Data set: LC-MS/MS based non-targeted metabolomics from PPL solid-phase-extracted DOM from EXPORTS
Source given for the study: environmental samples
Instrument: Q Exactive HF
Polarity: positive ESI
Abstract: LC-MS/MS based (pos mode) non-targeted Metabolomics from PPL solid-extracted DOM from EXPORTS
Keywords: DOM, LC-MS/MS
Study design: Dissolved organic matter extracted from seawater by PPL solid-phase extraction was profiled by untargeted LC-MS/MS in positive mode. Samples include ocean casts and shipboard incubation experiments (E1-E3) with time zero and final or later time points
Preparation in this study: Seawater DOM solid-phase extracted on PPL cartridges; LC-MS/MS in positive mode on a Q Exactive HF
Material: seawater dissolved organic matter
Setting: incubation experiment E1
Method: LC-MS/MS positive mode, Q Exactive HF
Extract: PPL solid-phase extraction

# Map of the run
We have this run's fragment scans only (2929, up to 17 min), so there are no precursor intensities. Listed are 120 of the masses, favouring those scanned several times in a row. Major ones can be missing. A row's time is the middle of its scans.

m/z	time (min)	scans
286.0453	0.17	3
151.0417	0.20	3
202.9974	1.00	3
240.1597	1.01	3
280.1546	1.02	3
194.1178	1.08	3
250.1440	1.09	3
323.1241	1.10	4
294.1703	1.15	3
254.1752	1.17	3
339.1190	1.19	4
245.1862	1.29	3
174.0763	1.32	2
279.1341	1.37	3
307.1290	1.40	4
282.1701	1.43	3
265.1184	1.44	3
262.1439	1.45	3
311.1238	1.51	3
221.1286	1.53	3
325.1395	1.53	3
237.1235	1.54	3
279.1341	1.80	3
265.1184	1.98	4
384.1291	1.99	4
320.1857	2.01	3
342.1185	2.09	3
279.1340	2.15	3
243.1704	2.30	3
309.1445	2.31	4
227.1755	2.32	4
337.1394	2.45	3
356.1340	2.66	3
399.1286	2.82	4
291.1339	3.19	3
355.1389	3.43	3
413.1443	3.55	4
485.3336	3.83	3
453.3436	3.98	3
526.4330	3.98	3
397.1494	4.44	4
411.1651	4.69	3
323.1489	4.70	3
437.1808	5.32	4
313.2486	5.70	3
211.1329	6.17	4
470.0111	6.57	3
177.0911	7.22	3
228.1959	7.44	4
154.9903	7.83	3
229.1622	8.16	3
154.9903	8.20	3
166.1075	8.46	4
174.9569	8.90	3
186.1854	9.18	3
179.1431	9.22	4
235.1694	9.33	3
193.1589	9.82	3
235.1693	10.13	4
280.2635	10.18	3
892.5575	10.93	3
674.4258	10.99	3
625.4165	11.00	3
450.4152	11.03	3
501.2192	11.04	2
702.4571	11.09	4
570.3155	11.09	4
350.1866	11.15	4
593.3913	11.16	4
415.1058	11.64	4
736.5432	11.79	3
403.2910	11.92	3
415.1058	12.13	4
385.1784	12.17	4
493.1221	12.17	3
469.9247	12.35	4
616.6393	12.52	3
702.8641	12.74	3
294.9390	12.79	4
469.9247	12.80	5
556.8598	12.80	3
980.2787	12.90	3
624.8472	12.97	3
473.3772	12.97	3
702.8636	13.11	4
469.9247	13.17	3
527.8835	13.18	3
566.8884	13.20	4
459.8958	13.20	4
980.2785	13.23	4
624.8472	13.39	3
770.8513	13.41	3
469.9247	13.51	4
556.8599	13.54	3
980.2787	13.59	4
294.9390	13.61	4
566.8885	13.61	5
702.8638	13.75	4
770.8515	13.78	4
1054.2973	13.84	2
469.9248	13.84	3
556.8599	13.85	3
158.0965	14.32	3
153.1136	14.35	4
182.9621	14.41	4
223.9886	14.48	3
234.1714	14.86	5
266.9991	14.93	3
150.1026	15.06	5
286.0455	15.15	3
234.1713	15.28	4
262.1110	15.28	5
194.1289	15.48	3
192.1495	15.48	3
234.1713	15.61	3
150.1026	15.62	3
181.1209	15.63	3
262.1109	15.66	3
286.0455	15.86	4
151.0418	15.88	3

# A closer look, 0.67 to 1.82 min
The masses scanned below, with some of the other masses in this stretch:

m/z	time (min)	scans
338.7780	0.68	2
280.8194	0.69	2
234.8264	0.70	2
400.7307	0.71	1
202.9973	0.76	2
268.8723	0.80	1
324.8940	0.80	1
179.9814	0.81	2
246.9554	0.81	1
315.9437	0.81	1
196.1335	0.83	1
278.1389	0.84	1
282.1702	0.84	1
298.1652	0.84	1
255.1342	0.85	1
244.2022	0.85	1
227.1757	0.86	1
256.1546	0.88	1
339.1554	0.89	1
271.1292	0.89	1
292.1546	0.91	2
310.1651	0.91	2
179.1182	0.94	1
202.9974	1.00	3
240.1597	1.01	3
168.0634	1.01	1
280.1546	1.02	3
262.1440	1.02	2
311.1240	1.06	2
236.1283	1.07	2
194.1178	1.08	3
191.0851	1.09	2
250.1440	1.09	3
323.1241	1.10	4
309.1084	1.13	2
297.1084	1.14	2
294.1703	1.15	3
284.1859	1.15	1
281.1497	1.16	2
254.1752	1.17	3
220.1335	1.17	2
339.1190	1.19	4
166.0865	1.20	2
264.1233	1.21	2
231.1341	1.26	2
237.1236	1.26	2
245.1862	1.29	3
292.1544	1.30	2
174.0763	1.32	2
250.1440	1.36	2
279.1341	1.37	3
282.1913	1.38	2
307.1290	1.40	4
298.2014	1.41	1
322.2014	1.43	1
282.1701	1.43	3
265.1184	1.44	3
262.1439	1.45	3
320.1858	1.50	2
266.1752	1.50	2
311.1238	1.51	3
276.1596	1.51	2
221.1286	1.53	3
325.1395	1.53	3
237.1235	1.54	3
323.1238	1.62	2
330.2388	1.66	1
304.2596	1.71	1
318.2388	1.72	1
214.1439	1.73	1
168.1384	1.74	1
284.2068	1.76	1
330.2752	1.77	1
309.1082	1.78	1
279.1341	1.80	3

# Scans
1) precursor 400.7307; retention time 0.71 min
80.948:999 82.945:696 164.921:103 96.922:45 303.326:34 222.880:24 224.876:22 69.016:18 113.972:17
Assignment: Likely inorganic or metal-containing ion.

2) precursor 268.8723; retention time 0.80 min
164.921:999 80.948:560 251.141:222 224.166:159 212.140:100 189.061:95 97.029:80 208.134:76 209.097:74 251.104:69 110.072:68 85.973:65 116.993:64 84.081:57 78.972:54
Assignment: Likely inorganic or metal-containing ion. This scan alone may not settle the call.

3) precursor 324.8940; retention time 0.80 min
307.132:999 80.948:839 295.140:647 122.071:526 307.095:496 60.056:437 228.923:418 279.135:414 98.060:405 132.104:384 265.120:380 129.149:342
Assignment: Likely inorganic or metal-containing ion. This scan alone may not settle the call.

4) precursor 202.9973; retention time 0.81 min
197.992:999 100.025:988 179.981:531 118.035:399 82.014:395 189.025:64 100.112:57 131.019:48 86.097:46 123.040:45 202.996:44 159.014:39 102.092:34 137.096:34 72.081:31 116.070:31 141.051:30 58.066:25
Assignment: Reads as magnesium adduct ion (MgC4H7N2O4S+).

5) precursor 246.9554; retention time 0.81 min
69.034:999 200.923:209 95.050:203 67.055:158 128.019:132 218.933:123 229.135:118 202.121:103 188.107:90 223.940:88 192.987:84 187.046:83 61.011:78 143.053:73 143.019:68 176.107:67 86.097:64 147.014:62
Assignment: Likely inorganic or metal-containing ion. This scan alone may not settle the call.

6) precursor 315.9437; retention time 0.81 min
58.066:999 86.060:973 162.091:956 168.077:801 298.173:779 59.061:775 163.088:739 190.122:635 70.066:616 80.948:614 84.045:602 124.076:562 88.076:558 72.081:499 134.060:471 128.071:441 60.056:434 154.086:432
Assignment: Likely inorganic or metal-containing ion. This scan alone may not settle the call.

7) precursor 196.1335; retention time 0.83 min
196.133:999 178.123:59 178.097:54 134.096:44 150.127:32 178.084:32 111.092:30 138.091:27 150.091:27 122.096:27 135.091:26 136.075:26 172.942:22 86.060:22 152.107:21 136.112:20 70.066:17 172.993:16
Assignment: Best ion formula, uncertain: C11H18NO2+.
Annotated peaks: 70.066: C4H8N+ | 86.060: C4H8NO+ | 122.096: C8H12N+ loss of C3H6O2 | 134.096: C9H12N+ loss of C2H6O2 | 136.075: C8H10NO+ loss of C3H8O | 136.112: C9H14N+ loss of C2H4O2 | 138.091: C8H12NO+ loss of C3H6O | 150.127: C10H16N+ loss of CH2O2 | 152.107: C9H14NO+ loss of C2H4O | 178.123: C11H16NO+ loss of H2O | 196.133: C11H18NO2+ (precursor)

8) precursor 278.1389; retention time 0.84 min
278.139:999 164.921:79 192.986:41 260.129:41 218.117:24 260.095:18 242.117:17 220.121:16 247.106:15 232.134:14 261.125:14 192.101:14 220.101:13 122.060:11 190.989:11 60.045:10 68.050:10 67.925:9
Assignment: Best ion formula, uncertain: C15H20NO4+.

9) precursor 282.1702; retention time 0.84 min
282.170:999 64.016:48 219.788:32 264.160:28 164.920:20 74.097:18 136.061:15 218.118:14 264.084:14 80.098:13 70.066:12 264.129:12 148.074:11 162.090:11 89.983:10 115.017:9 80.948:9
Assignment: Ion C15H24NO4+, likely [M+H]+ of C15H23NO4; structure open.
Structure candidates for C15H23NO4 [M+H]+, most likely first: ethyl 4-[bis(2-hydroxypropyl)amino]benzoate, CCOC(=O)c1ccc(N(CC(C)O)CC(C)O)cc1: 21% | other: 79%
Annotated peaks: 70.066: C4H8N+ | 74.097: C4H12N+ | 89.983: CNO4+ | 136.061: C4H10NO4+ | 218.118: C13H16NO2+ | 264.160: C15H22NO3+ loss of H2O | 282.170: C15H24NO4+ (precursor)

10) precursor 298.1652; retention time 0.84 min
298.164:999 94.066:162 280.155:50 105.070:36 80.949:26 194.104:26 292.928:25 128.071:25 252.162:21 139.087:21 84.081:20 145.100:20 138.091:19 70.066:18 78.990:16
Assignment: Ion C15H24NO5+, likely [M+H]+ of C15H23NO5; structure open.
Structure candidates for C15H23NO5 [M+H]+, most likely first: CC1CCC2C(C)C(=O)N(O)C3OC4(C)CCC1C23OO4: 46% | other: 54%
Annotated peaks: 70.066: C4H8N+ | 84.081: C5H10N+ | 94.066: C6H8N+ | 105.070: C8H9+ | 128.071: C6H10NO2+ | 138.091: C8H12NO+ | 194.104: C7H16NO5+ | 280.155: C15H22NO4+ loss of H2O | 298.164: C15H24NO5+ (precursor)

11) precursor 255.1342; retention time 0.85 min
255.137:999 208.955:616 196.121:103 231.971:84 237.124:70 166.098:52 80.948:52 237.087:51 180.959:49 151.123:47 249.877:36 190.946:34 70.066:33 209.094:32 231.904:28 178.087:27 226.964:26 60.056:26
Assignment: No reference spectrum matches. No formula scored well. Mass differences fit H2O to 237.124. Fragments with one fitting formula: 151.123 C9H15N2+, 70.066 C4H8N+.

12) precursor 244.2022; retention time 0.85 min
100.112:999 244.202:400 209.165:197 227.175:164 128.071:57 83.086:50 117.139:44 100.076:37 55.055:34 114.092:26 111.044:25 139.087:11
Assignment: Tentatively N'-(6-aminohexyl)hexanediamide, NCCCCCCNC(=O)CCCCC(N)=O (C12H25N3O2, [M+H]+).
Structure candidates for C12H25N3O2 [M+H]+, most likely first: N'-(6-aminohexyl)hexanediamide, NCCCCCCNC(=O)CCCCC(N)=O: 52% | other: 48%
Annotated peaks: 83.086: C6H11+ | 100.112: C6H14N+ | 117.139: C6H17N2+ | 128.071: C6H10NO2+ | 209.165: C12H21N2O+ loss of H2O + NH3 | 227.175: C12H23N2O2+ loss of NH3 | 244.202: C12H26N3O2+ (precursor)

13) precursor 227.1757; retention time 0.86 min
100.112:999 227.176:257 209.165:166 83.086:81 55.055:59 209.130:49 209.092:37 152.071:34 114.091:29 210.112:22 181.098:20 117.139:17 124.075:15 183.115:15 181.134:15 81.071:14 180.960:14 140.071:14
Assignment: Appears at about the same time as scan 12, and together they fit one molecule, C12H25N3O2, as [M+H]+ there and [M+H-NH3]+ here. Without that clue: Tentatively 1,8-diazacyclotetradecane-2,7-dione, O=C1CCCCC(=O)NCCCCCCN1 (C12H22N2O2, [M+H]+).
Structure candidates for C12H22N2O2 [M+H]+, most likely first: 1,8-diazacyclotetradecane-2,7-dione, O=C1CCCCC(=O)NCCCCCCN1: 61% | other: 39%
Annotated peaks: 55.055: C4H7+ | 83.086: C6H11+ | 100.112: C6H14N+ | 209.165: C12H21N2O+ loss of H2O | 227.176: C12H23N2O2+ (precursor)

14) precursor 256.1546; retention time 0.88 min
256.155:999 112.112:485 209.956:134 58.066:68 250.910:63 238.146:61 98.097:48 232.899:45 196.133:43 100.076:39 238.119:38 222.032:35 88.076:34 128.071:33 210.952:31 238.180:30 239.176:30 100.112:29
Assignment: Best ion formula, uncertain: C13H22NO4+.
Annotated peaks: 58.066: C3H8N+ | 88.076: C4H10NO+ | 98.097: C6H12N+ | 100.076: C5H10NO+ | 100.112: C6H14N+ | 112.112: C7H14N+ | 128.071: C6H10NO2+ | 196.133: C11H18NO2+ loss of C2H4O2 | 256.155: C13H22NO4+ (precursor)

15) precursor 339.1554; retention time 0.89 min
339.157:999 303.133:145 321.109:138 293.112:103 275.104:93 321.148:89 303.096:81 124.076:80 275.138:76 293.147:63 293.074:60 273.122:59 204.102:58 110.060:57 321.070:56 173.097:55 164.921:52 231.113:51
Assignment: Ion C16H23N2O6+, likely [M+H]+ of C16H22N2O6; structure open.

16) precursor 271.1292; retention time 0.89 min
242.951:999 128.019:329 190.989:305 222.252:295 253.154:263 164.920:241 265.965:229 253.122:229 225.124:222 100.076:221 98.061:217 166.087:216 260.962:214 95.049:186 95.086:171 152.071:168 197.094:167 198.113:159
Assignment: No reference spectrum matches. No formula scored well. Mass differences fit CH2O2 to 225.124. Fragments with one fitting formula: 166.087 C9H12NO2+, 152.071 C8H10NO2+, 100.076 C5H10NO+, 95.086 C7H11+, 95.049 C6H7O+.

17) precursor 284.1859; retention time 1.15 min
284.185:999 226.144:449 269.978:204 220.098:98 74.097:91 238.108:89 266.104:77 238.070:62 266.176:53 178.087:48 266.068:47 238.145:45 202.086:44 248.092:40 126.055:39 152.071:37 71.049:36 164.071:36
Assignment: Composition C15H26NO4+; not identified further.

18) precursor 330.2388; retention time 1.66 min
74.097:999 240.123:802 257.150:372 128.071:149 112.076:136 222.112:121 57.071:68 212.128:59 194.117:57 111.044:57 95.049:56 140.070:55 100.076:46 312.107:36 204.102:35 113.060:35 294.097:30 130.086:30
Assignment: Composition C16H32N3O4+; not identified further. This scan alone may not settle the call.
Annotated peaks: 57.071: C4H9+ | 74.097: C4H12N+ | 95.049: C6H7O+ | 100.076: C5H10NO+ | 111.044: C6H7O2+ | 112.076: C6H10NO+ | 128.071: C6H10NO2+ | 140.070: C7H10NO2+ | 257.150: C12H21N2O4+ loss of C4H11N

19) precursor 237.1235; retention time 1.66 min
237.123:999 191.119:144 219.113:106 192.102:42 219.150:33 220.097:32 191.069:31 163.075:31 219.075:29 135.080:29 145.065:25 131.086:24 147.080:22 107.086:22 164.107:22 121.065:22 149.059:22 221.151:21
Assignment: Ion C12H17N2O3+, likely [M+H]+ of C12H16N2O3; structure open.
Structure candidates for C12H16N2O3 [M+H]+, most likely first: Cyclobarbital, CCC1(C2=CCCCC2)C(=O)NC(=O)NC1=O: 31% | other: 69%
Annotated peaks: 107.086: C8H11+ | 121.065: C8H9O+ | 131.086: C10H11+ | 135.080: C9H11O+ | 145.065: C10H9O+ loss of C2H8N2O2 | 147.080: C10H11O+ loss of C2H6N2O2 | 149.059: C9H9O2+ loss of C3H8N2O | 163.075: C10H11O2+ loss of C2H6N2O | 164.107: C10H14NO+ loss of C2H3NO2 | 191.119: C11H15N2O+ loss of CH2O2 | 192.102: C11H14NO2+ loss of CH3NO | 219.113: C12H15N2O2+ loss of H2O | 220.097: C12H14NO3+ loss of NH3 | 237.123: C12H17N2O3+ (precursor)

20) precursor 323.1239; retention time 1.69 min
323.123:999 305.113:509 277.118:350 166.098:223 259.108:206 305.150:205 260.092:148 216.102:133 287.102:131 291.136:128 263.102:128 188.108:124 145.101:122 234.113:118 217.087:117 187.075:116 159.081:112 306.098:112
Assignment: Best ion formula, uncertain: C15H19N2O6+.
Annotated peaks: 145.101: C11H13+ | 159.081: C11H11O+ | 187.075: C12H11O2+ | 188.108: C12H14NO+ | 216.102: C13H14NO2+ | 217.087: C13H13O3+ | 234.113: C13H16NO3+ loss of C2H3NO3 | 259.108: C14H15N2O3+ loss of CH2O2 + H2O | 260.092: C14H14NO4+ loss of CH5NO2 | 306.098: C15H16NO6+ loss of NH3 | 323.123: C15H19N2O6+ (precursor)

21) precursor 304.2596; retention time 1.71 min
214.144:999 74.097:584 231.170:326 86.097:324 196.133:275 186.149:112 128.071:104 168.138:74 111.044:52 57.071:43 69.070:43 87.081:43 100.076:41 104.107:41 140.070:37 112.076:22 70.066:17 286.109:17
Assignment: Best ion formula, uncertain: C15H34N3O3+. This ion alone may not settle the call.
Annotated peaks: 57.071: C4H9+ | 69.070: C5H9+ | 74.097: C4H12N+ | 86.097: C5H12N+ | 87.081: C5H11O+ | 100.076: C5H10NO+ | 104.107: C5H14NO+ | 111.044: C6H7O2+ | 128.071: C6H10NO2+ | 186.149: C10H20NO2+ | 231.170: C11H23N2O3+ loss of C4H11N

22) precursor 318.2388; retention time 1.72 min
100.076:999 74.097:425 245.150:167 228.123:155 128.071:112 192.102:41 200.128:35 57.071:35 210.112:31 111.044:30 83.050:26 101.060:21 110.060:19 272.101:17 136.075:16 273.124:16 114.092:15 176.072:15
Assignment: Ion C15H32N3O4+, likely [M+NH4]+ of C15H28N2O4; structure open. This scan alone may not settle the call.
Annotated peaks: 74.097: C4H12N+ | 100.076: C5H10NO+ | 128.071: C6H10NO2+ | 245.150: C11H21N2O4+ loss of C4H11N

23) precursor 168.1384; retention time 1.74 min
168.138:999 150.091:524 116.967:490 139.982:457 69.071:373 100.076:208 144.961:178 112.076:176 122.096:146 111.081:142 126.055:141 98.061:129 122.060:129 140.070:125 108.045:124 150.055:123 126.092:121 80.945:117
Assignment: Best ion formula, uncertain: C10H18NO+.

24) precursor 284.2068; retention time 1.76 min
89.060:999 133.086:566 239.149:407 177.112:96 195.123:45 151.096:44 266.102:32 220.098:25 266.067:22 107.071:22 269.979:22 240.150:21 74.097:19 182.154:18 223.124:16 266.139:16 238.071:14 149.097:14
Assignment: Tentatively 3,6,9,12,15-Pentaoxaheptadecan-1-ol, CCOCCOCCOCCOCCOCCO (C12H26O6, [M+NH4]+). Class: Organooxygen compounds.
Structure candidates for C12H26O6 [M+NH4]+, most likely first: 3,6,9,12,15-Pentaoxaheptadecan-1-ol, CCOCCOCCOCCOCCOCCO: 54% | other: 46%
Annotated peaks: 89.060: C4H9O2+ | 133.086: C6H13O3+ | 151.096: C6H15O4+ | 195.123: C8H19O5+ loss of C4H11NO | 239.149: C10H23O6+ loss of C2H7N

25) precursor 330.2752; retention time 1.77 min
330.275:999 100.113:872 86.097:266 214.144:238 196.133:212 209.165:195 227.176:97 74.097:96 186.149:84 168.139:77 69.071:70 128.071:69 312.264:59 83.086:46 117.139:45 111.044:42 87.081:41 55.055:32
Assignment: Ion C17H36N3O3+, likely [M+H]+ of C17H35N3O3; structure open.
Annotated peaks: 69.071: C5H9+ | 74.097: C4H12N+ | 83.086: C6H11+ | 86.097: C5H12N+ | 87.081: C5H11O+ | 100.113: C6H14N+ | 111.044: C6H7O2+ | 117.139: C6H17N2+ | 128.071: C6H10NO2+ | 168.139: C10H18NO+ | 186.149: C10H20NO2+ | 214.144: C11H20NO3+ | 227.176: C12H23N2O2+ | 330.275: C17H36N3O3+ (precursor)

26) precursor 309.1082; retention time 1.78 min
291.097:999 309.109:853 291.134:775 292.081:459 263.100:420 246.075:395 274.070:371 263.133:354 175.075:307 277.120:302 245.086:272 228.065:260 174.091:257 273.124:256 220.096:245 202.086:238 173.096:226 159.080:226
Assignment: Ion C14H17N2O6+, likely [M+H]+ of C14H16N2O6; structure open.

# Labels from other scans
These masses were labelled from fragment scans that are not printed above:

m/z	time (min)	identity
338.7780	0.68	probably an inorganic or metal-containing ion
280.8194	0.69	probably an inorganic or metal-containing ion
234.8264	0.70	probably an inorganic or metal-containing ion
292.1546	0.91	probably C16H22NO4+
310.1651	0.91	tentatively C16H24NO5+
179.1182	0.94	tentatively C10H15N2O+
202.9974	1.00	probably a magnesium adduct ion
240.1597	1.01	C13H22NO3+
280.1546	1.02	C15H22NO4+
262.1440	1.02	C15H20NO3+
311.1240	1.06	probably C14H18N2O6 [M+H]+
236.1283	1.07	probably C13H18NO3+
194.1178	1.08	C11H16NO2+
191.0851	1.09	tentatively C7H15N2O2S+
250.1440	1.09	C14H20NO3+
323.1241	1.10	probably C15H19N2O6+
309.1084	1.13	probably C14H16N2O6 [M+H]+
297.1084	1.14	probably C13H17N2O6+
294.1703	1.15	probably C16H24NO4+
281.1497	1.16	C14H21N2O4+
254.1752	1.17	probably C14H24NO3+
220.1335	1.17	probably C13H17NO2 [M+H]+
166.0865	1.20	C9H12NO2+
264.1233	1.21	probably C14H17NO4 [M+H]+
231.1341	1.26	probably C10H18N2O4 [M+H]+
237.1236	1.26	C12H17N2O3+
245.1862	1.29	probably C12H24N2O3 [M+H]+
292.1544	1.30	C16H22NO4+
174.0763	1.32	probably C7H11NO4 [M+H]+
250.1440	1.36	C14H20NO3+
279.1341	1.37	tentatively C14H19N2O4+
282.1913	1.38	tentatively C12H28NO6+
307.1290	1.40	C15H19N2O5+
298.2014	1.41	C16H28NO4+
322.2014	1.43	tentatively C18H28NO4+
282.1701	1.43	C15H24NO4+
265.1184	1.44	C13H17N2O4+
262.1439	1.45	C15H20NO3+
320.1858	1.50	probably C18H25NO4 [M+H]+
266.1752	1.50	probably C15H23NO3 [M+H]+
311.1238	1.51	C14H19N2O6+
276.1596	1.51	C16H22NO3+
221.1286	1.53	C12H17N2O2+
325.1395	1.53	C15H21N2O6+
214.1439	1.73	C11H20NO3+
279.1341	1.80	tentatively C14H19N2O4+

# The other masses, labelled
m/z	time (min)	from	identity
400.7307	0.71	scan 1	probably an inorganic or metal-containing ion
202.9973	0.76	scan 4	probably a magnesium adduct ion
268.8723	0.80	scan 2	probably an inorganic or metal-containing ion
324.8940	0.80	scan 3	probably an inorganic or metal-containing ion
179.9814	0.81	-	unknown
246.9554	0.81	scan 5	probably an inorganic or metal-containing ion
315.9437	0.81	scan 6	probably an inorganic or metal-containing ion
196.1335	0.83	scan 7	tentatively C11H18NO2+
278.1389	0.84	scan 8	tentatively C15H20NO4+
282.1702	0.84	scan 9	probably C15H23NO4 [M+H]+
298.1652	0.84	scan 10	probably C15H23NO5 [M+H]+
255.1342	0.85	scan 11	unknown
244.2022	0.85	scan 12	tentatively N'-(6-aminohexyl)hexanediamide, C12H25N3O2 [M+H]+, usually a lab contaminant
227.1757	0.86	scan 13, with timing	tentatively 1,8-diazacyclotetradecane-2,7-dione, C12H22N2O2 [M+H]+, usually a lab contaminant, though it may just be [M+H-NH3]+ of the molecule that gives 244.2022 (tentatively N'-(6-aminohexyl)hexanediamide), usually a lab contaminant
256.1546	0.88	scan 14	tentatively C13H22NO4+
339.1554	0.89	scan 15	probably C16H22N2O6 [M+H]+
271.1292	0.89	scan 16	unknown
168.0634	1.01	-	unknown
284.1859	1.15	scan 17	probably C15H26NO4+
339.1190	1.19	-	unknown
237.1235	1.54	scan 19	probably C12H16N2O3 [M+H]+
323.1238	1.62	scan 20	tentatively C15H19N2O6+
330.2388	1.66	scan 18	probably C16H32N3O4+
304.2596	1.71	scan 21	tentatively C15H34N3O3+
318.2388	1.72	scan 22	probably C15H28N2O4 [M+NH4]+
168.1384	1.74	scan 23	tentatively C10H18NO+
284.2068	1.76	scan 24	tentatively 3,6,9,12,15-Pentaoxaheptadecan-1-ol, C12H26O6 [M+NH4]+, usually a lab contaminant
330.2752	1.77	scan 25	probably C17H35N3O3 [M+H]+
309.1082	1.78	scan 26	probably C14H16N2O6 [M+H]+